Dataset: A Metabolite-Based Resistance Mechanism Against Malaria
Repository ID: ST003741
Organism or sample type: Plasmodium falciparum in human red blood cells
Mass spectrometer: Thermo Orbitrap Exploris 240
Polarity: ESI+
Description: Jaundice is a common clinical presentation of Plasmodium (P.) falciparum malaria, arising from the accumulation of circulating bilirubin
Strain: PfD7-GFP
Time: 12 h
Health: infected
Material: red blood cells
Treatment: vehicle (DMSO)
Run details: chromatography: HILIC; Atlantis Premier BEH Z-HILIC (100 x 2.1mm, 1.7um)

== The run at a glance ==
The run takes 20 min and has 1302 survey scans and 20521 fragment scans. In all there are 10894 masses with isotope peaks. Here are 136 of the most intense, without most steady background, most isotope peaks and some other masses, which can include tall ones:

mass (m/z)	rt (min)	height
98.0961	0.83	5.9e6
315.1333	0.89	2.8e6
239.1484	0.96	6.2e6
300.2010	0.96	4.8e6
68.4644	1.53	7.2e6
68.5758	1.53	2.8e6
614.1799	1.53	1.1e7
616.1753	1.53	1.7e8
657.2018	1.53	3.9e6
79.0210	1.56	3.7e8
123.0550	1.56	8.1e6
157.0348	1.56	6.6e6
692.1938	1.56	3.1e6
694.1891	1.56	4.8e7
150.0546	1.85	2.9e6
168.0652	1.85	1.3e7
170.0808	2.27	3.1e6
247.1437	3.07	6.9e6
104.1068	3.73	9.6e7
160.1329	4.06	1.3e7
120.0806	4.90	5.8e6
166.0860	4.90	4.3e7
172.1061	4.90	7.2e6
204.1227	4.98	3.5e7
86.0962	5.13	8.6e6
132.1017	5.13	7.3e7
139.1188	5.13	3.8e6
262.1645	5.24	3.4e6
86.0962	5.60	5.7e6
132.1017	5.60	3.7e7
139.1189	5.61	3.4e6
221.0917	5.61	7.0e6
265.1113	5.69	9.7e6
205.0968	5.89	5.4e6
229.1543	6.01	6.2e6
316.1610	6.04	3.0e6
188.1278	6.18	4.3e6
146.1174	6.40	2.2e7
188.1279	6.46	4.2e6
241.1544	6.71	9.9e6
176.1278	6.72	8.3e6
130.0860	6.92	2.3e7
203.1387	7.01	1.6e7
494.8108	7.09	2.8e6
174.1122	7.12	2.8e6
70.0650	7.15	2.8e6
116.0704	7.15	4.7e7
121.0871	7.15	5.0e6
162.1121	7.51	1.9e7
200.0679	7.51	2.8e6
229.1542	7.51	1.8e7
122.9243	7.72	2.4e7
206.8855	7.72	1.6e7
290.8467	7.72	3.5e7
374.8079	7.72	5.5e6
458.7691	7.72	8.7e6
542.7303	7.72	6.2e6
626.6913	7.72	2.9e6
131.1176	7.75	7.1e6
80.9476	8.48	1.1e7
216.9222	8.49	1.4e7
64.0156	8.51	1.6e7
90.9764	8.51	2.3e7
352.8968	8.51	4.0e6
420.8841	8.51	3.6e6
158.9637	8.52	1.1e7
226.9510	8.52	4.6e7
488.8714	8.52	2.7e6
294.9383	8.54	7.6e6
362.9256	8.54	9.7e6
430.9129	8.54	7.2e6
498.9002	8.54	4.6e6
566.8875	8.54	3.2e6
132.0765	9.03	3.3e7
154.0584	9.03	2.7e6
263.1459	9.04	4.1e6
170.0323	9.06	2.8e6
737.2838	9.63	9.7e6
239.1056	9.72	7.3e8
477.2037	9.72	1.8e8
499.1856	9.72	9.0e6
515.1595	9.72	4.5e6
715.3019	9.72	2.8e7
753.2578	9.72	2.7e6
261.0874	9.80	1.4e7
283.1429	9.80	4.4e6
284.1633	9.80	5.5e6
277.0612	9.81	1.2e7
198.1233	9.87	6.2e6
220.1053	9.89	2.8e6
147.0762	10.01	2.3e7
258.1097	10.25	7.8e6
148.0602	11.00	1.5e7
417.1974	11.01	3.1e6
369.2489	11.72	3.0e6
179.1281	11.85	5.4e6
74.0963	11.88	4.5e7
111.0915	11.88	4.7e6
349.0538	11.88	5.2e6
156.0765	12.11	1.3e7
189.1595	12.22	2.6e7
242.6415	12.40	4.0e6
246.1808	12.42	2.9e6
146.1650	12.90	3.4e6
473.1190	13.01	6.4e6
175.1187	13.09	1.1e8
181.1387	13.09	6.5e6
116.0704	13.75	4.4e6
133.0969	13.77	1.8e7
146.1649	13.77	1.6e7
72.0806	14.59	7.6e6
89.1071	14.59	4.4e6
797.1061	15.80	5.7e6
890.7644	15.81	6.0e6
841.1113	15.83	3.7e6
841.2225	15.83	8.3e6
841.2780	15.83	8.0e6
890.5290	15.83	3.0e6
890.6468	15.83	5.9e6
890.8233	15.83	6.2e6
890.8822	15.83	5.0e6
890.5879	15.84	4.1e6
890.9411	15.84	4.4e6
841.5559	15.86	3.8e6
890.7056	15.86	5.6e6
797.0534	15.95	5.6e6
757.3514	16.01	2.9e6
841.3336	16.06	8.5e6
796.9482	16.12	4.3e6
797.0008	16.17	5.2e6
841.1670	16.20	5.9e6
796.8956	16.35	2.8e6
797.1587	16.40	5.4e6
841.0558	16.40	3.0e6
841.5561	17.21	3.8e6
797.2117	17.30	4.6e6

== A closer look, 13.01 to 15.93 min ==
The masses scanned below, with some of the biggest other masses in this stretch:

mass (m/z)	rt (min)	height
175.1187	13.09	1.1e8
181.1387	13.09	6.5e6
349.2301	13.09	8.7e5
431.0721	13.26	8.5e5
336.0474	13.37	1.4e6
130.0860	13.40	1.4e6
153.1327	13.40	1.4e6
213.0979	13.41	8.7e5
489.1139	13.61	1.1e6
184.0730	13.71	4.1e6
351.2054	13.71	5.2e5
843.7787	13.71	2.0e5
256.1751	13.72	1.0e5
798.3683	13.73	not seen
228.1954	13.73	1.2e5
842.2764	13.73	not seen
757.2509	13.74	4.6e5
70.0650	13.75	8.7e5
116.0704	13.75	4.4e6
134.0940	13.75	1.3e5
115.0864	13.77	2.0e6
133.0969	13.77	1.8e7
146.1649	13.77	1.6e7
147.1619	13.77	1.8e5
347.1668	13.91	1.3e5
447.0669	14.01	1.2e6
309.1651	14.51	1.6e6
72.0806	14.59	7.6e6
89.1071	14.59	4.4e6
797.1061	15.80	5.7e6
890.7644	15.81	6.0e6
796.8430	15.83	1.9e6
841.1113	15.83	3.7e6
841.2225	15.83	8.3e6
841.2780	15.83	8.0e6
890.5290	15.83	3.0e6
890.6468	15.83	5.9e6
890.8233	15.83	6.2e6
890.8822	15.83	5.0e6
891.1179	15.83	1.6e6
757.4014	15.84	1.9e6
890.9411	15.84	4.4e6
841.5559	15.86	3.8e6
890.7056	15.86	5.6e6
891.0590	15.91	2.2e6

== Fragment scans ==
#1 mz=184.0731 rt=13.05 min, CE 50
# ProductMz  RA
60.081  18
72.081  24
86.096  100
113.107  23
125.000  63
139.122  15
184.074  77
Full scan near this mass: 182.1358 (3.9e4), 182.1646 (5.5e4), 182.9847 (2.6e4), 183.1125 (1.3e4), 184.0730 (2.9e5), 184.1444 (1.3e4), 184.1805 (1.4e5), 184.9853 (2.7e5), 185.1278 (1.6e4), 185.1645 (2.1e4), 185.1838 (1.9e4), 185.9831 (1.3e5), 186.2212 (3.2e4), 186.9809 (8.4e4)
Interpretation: Composition C5H15NO4P+; not identified further. (p = 1.00).
Peak formulas, by exact mass: 60.081: C3H10N+ (loss of C2H5O4P); 72.081: C4H10N+ (loss of CH5O4P); 86.096: C5H12N+ (loss of H3PO4); 125.000: C2H6O4P+ (loss of C3H9N); 184.074: C5H15NO4P+ (precursor)

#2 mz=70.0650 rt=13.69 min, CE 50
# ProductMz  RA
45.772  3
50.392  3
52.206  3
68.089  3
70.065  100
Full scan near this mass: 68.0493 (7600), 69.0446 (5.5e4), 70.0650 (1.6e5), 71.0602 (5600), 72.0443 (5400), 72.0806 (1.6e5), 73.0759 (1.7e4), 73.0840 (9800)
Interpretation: Composition C4H8N+; not identified further. May be an in-source fragment.

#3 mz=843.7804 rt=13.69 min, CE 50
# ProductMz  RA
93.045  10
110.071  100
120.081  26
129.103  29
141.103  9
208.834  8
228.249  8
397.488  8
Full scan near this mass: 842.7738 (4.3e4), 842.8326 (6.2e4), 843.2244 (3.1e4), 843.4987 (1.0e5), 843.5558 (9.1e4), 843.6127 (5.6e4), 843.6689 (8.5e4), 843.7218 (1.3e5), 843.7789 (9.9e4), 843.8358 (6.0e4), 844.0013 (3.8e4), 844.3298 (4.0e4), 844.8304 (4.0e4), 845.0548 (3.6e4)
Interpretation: Fragments with one fitting formula: 141.103 C7H13N2O+, 110.071 C5H8N3+, 93.045 C5H5N2+. Possible markers: 110.071 (histidine immonium). Formula: undetermined. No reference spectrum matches. The spectrum may be mixed.

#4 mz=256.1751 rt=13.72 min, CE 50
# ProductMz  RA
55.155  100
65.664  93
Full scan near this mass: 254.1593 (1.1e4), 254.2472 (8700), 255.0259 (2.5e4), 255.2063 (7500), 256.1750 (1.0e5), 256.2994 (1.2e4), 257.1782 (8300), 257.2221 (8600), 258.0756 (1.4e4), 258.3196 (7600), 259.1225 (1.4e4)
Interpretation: Composition C10H26NO6+; not identified further. This ion alone may not settle the call. Much of the strong signal is not assigned to this ion.

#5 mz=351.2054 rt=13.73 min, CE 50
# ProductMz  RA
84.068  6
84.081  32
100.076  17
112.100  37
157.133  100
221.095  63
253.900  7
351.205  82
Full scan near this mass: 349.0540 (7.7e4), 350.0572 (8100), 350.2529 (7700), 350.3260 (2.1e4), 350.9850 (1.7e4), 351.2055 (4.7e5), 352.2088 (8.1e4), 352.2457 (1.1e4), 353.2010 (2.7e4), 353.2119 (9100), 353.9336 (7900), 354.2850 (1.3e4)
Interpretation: Tentative composition C14H29N4O6+. What was isolated is the M+2 isotope of that ion. (p = 0.74)

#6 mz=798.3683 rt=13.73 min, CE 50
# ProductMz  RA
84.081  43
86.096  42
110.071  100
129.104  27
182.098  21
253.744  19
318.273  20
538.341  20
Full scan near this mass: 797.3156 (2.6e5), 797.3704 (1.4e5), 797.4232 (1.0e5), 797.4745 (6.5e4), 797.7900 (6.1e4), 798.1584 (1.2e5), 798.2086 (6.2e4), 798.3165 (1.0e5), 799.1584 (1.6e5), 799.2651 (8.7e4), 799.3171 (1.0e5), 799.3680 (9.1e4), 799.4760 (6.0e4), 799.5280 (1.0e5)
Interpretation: Fragments with one fitting formula: 110.071 C5H8N3+, 86.096 C5H12N+, 84.081 C5H10N+. Possible markers: 110.071 (histidine immonium), 86.096 (leucine or isoleucine immonium), 84.081 (lysine or pipecolate immonium). Formula: undetermined. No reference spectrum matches.

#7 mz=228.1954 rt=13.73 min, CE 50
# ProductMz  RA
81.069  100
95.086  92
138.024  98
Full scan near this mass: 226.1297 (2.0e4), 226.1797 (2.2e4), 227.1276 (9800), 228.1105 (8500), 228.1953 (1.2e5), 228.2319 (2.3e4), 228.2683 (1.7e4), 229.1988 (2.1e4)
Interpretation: Composition C13H26NO2+; not identified further. (p = 1.00).
Peak formulas, by exact mass: 81.069: C6H9+ (loss of C7H17NO2); 95.086: C7H11+ (loss of C6H15NO2)

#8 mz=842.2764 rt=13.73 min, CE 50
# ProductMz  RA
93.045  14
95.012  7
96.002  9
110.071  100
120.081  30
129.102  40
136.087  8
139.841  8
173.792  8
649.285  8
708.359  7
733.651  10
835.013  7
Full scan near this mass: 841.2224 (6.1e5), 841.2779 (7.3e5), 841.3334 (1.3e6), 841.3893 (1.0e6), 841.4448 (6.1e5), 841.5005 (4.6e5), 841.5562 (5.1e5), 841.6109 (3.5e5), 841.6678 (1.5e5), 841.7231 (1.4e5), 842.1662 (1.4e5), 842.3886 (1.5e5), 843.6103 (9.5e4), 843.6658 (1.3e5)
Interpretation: Fragments with one fitting formula: 129.102 C6H13N2O+, 120.081 C8H10N+, 110.071 C5H8N3+, 93.045 C5H5N2+. Possible markers: 120.081 (phenylalanine immonium), 110.071 (histidine immonium). Formula: undetermined. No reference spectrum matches.

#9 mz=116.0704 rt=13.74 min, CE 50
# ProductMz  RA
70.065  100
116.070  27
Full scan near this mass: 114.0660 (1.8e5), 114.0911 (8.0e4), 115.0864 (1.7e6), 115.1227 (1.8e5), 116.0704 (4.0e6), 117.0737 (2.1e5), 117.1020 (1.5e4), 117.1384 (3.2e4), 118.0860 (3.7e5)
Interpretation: Likely Proline, O=C(O)C1CCCN1 or a close isomer (C5H9NO2, [M+H]+). (p = 0.85). Likely class: Carboxylic acids and derivatives.
Peak formulas, by exact mass: 70.065: C4H8N+ (loss of CH2O2); 116.070: C5H10NO2+ (precursor)
Structure candidates for C5H9NO2 [M+H]+, most likely first: Proline, O=C(O)C1CCCN1 (0.46); something else (0.54)

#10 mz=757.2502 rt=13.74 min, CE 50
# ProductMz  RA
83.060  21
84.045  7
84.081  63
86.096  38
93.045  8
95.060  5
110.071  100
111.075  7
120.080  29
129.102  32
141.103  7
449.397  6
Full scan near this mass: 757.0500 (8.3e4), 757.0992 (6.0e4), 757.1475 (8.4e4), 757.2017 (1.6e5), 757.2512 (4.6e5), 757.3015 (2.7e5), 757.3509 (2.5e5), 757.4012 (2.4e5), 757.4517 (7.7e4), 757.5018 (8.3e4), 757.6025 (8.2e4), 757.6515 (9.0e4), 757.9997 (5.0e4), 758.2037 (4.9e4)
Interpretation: Fragments with one fitting formula: 129.102 C6H13N2O+, 120.080 C8H10N+, 110.071 C5H8N3+, 93.045 C5H5N2+, 86.096 C5H12N+, 84.081 C5H10N+, 84.045 C4H6NO+, 83.060 C4H7N2+. Possible markers: 120.080 (phenylalanine immonium), 110.071 (histidine immonium), 86.096 (leucine or isoleucine immonium). Formula: undetermined. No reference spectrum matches. The spectrum may be mixed.

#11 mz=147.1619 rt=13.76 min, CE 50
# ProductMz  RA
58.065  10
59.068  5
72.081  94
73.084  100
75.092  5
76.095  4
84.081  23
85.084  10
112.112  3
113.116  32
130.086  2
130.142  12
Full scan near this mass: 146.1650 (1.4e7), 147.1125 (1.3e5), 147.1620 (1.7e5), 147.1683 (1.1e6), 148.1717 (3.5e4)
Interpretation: Fragments with one fitting formula: 75.092 C3H11N2+, 72.081 C4H10N+, 58.065 C3H8N+. Formula: undetermined. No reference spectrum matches. The spectrum may be mixed.

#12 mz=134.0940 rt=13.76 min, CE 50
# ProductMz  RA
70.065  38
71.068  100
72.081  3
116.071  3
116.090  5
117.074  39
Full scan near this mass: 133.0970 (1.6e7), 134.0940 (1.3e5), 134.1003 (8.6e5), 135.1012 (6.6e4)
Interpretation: Composition C7H13NNa+; not identified further. This ion alone may not settle the call. Much of the strong signal is not assigned to this ion. The spectrum may be mixed.

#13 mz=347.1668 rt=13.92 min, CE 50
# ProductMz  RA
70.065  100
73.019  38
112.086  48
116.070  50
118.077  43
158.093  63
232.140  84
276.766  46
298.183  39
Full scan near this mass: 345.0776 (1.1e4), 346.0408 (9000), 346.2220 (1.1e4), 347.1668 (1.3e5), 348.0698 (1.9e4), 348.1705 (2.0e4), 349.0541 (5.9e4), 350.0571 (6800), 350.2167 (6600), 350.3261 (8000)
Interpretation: Ion C12H23N6O6+, likely [M+H]+ of C12H22N6O6; structure open. (p = 0.94).
Peak formulas, by exact mass: 70.065: C4H8N+; 116.070: C5H10NO2+; 232.140: C8H18N5O3+ (loss of C4H5NO3)
Structure candidates for C12H22N6O6 [M+H]+, most likely first: Asp-Gly-Arg, NC(N)=NCCCC(NC(=O)CNC(=O)C(N)CC(=O)O)C(=O)O (0.20); something else (0.80)

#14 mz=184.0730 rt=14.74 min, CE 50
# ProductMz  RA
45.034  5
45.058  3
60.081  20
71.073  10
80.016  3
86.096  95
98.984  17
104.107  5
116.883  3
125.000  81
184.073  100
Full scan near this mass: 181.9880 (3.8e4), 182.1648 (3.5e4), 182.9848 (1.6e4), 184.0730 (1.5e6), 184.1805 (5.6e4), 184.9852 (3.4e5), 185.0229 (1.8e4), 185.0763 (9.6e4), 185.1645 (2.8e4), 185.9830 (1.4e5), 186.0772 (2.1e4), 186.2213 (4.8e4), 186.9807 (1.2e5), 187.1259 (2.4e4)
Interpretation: Composition C5H15NO4P+; not identified further. (p = 1.00).
Peak formulas, by exact mass: 45.034: C2H5O+ (loss of C3H10NO3P); 60.081: C3H10N+ (loss of C2H5O4P); 86.096: C5H12N+ (loss of H3PO4); 98.984: H4O4P+ (loss of C5H11N); 104.107: C5H14NO+ (loss of HPO3); 125.000: C2H6O4P+ (loss of C3H9N); 184.073: C5H15NO4P+ (precursor)

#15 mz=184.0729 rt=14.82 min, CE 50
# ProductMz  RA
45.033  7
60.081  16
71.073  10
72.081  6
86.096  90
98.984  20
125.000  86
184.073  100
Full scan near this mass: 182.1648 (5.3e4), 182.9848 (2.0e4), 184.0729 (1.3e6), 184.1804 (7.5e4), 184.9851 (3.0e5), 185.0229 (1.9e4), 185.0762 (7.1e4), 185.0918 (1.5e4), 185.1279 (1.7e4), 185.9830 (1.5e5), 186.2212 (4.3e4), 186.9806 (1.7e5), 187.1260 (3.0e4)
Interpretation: Composition C5H15NO4P+; not identified further. (p = 1.00).
Peak formulas, by exact mass: 45.033: C2H5O+ (loss of C3H10NO3P); 60.081: C3H10N+ (loss of C2H5O4P); 72.081: C4H10N+ (loss of CH5O4P); 86.096: C5H12N+ (loss of H3PO4); 98.984: H4O4P+ (loss of C5H11N); 125.000: C2H6O4P+ (loss of C3H9N); 184.073: C5H15NO4P+ (precursor)

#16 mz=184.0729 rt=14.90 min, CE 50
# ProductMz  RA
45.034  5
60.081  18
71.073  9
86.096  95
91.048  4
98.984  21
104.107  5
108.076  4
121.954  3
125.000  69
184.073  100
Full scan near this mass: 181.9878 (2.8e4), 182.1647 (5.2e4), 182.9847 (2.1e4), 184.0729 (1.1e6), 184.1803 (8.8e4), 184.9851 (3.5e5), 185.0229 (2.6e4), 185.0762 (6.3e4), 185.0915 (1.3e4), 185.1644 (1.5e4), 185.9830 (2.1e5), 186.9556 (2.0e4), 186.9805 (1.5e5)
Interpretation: Composition C5H15NO4P+; not identified further. (p = 1.00).
Peak formulas, by exact mass: 45.034: C2H5O+ (loss of C3H10NO3P); 60.081: C3H10N+ (loss of C2H5O4P); 86.096: C5H12N+ (loss of H3PO4); 98.984: H4O4P+ (loss of C5H11N); 104.107: C5H14NO+ (loss of HPO3); 125.000: C2H6O4P+ (loss of C3H9N); 184.073: C5H15NO4P+ (precursor)

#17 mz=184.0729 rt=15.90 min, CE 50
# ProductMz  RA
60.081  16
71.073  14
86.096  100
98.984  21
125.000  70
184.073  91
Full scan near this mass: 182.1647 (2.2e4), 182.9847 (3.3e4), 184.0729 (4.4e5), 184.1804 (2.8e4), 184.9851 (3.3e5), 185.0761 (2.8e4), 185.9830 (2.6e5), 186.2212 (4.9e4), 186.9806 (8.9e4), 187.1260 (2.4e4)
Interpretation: Composition C5H15NO4P+; not identified further. (p = 1.00).
Peak formulas, by exact mass: 60.081: C3H10N+ (loss of C2H5O4P); 86.096: C5H12N+ (loss of H3PO4); 98.984: H4O4P+ (loss of C5H11N); 125.000: C2H6O4P+ (loss of C3H9N); 184.073: C5H15NO4P+ (precursor)

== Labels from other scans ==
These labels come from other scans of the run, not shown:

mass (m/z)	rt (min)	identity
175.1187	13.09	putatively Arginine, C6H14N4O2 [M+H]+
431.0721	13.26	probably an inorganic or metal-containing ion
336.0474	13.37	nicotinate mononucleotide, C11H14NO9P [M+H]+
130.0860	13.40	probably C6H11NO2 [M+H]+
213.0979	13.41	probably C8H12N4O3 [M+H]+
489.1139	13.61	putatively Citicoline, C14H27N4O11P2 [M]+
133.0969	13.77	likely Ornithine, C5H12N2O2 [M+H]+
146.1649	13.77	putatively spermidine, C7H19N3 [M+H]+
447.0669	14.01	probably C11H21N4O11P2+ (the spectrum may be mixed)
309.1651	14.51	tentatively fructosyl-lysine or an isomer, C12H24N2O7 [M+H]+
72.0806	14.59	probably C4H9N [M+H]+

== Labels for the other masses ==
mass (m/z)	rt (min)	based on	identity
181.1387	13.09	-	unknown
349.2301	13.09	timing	probably [2M+H]+ of the molecule that gives 175.1187 (putatively Arginine)
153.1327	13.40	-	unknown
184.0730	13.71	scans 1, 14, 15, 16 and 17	C5H15NO4P+
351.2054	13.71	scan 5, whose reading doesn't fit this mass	unknown
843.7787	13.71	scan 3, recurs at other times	unknown (perhaps background, or a peak's tail)
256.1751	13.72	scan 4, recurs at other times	probably C10H26NO6+ (the spectrum may be mixed) (perhaps background, or a peak's tail)
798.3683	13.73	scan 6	unknown
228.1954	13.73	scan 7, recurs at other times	C13H26NO2+ (perhaps background, or a peak's tail)
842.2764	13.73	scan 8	unknown
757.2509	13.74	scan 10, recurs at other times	unknown (perhaps background, or a peak's tail)
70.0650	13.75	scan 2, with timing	C4H8N+, probably an in-source fragment of the molecule that gives 116.0704 (likely Proline or an isomer)
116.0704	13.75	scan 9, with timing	likely Proline or an isomer, C5H9NO2 [M+H]+, though it may just be [M+H-NH3]+ of the molecule that gives 133.0969 (likely Ornithine)
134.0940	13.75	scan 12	probably C7H13NNa+ (the spectrum may be mixed)
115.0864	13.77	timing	probably [M+H-H2O]+ of the molecule that gives 133.0969 (likely Ornithine)
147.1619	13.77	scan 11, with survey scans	probably an isotope peak of 146.1649
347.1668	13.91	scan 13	probably C12H22N6O6 [M+H]+
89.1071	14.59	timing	probably [M+NH4]+ of the molecule that gives 72.0806 (C4H9N)
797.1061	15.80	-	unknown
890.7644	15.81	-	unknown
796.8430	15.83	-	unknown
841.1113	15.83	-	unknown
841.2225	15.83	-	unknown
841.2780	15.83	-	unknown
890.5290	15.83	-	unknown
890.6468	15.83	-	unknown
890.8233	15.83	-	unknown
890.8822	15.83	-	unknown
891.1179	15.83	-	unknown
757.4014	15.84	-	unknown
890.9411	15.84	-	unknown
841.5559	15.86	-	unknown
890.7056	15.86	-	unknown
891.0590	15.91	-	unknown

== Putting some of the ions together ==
- At 13.09 min, 2 masses probably come from one molecule, putatively Arginine (C6H14N4O2): 175.1187 [M+H]+ and 349.2301 [2M+H]+.
- At 13.75 min, 2 masses probably come from one molecule, likely Proline or an isomer (C5H9NO2): 116.0704 [M+H]+ and 70.0650 fragment.
- At 13.77 min, 2 masses probably come from one molecule, likely Ornithine (C5H12N2O2): 133.0969 [M+H]+ and 115.0864 [M+H-H2O]+.
- At 14.59 min, 2 masses probably come from one molecule, C4H9N: 72.0806 [M+H]+ and 89.1071 [M+NH4]+.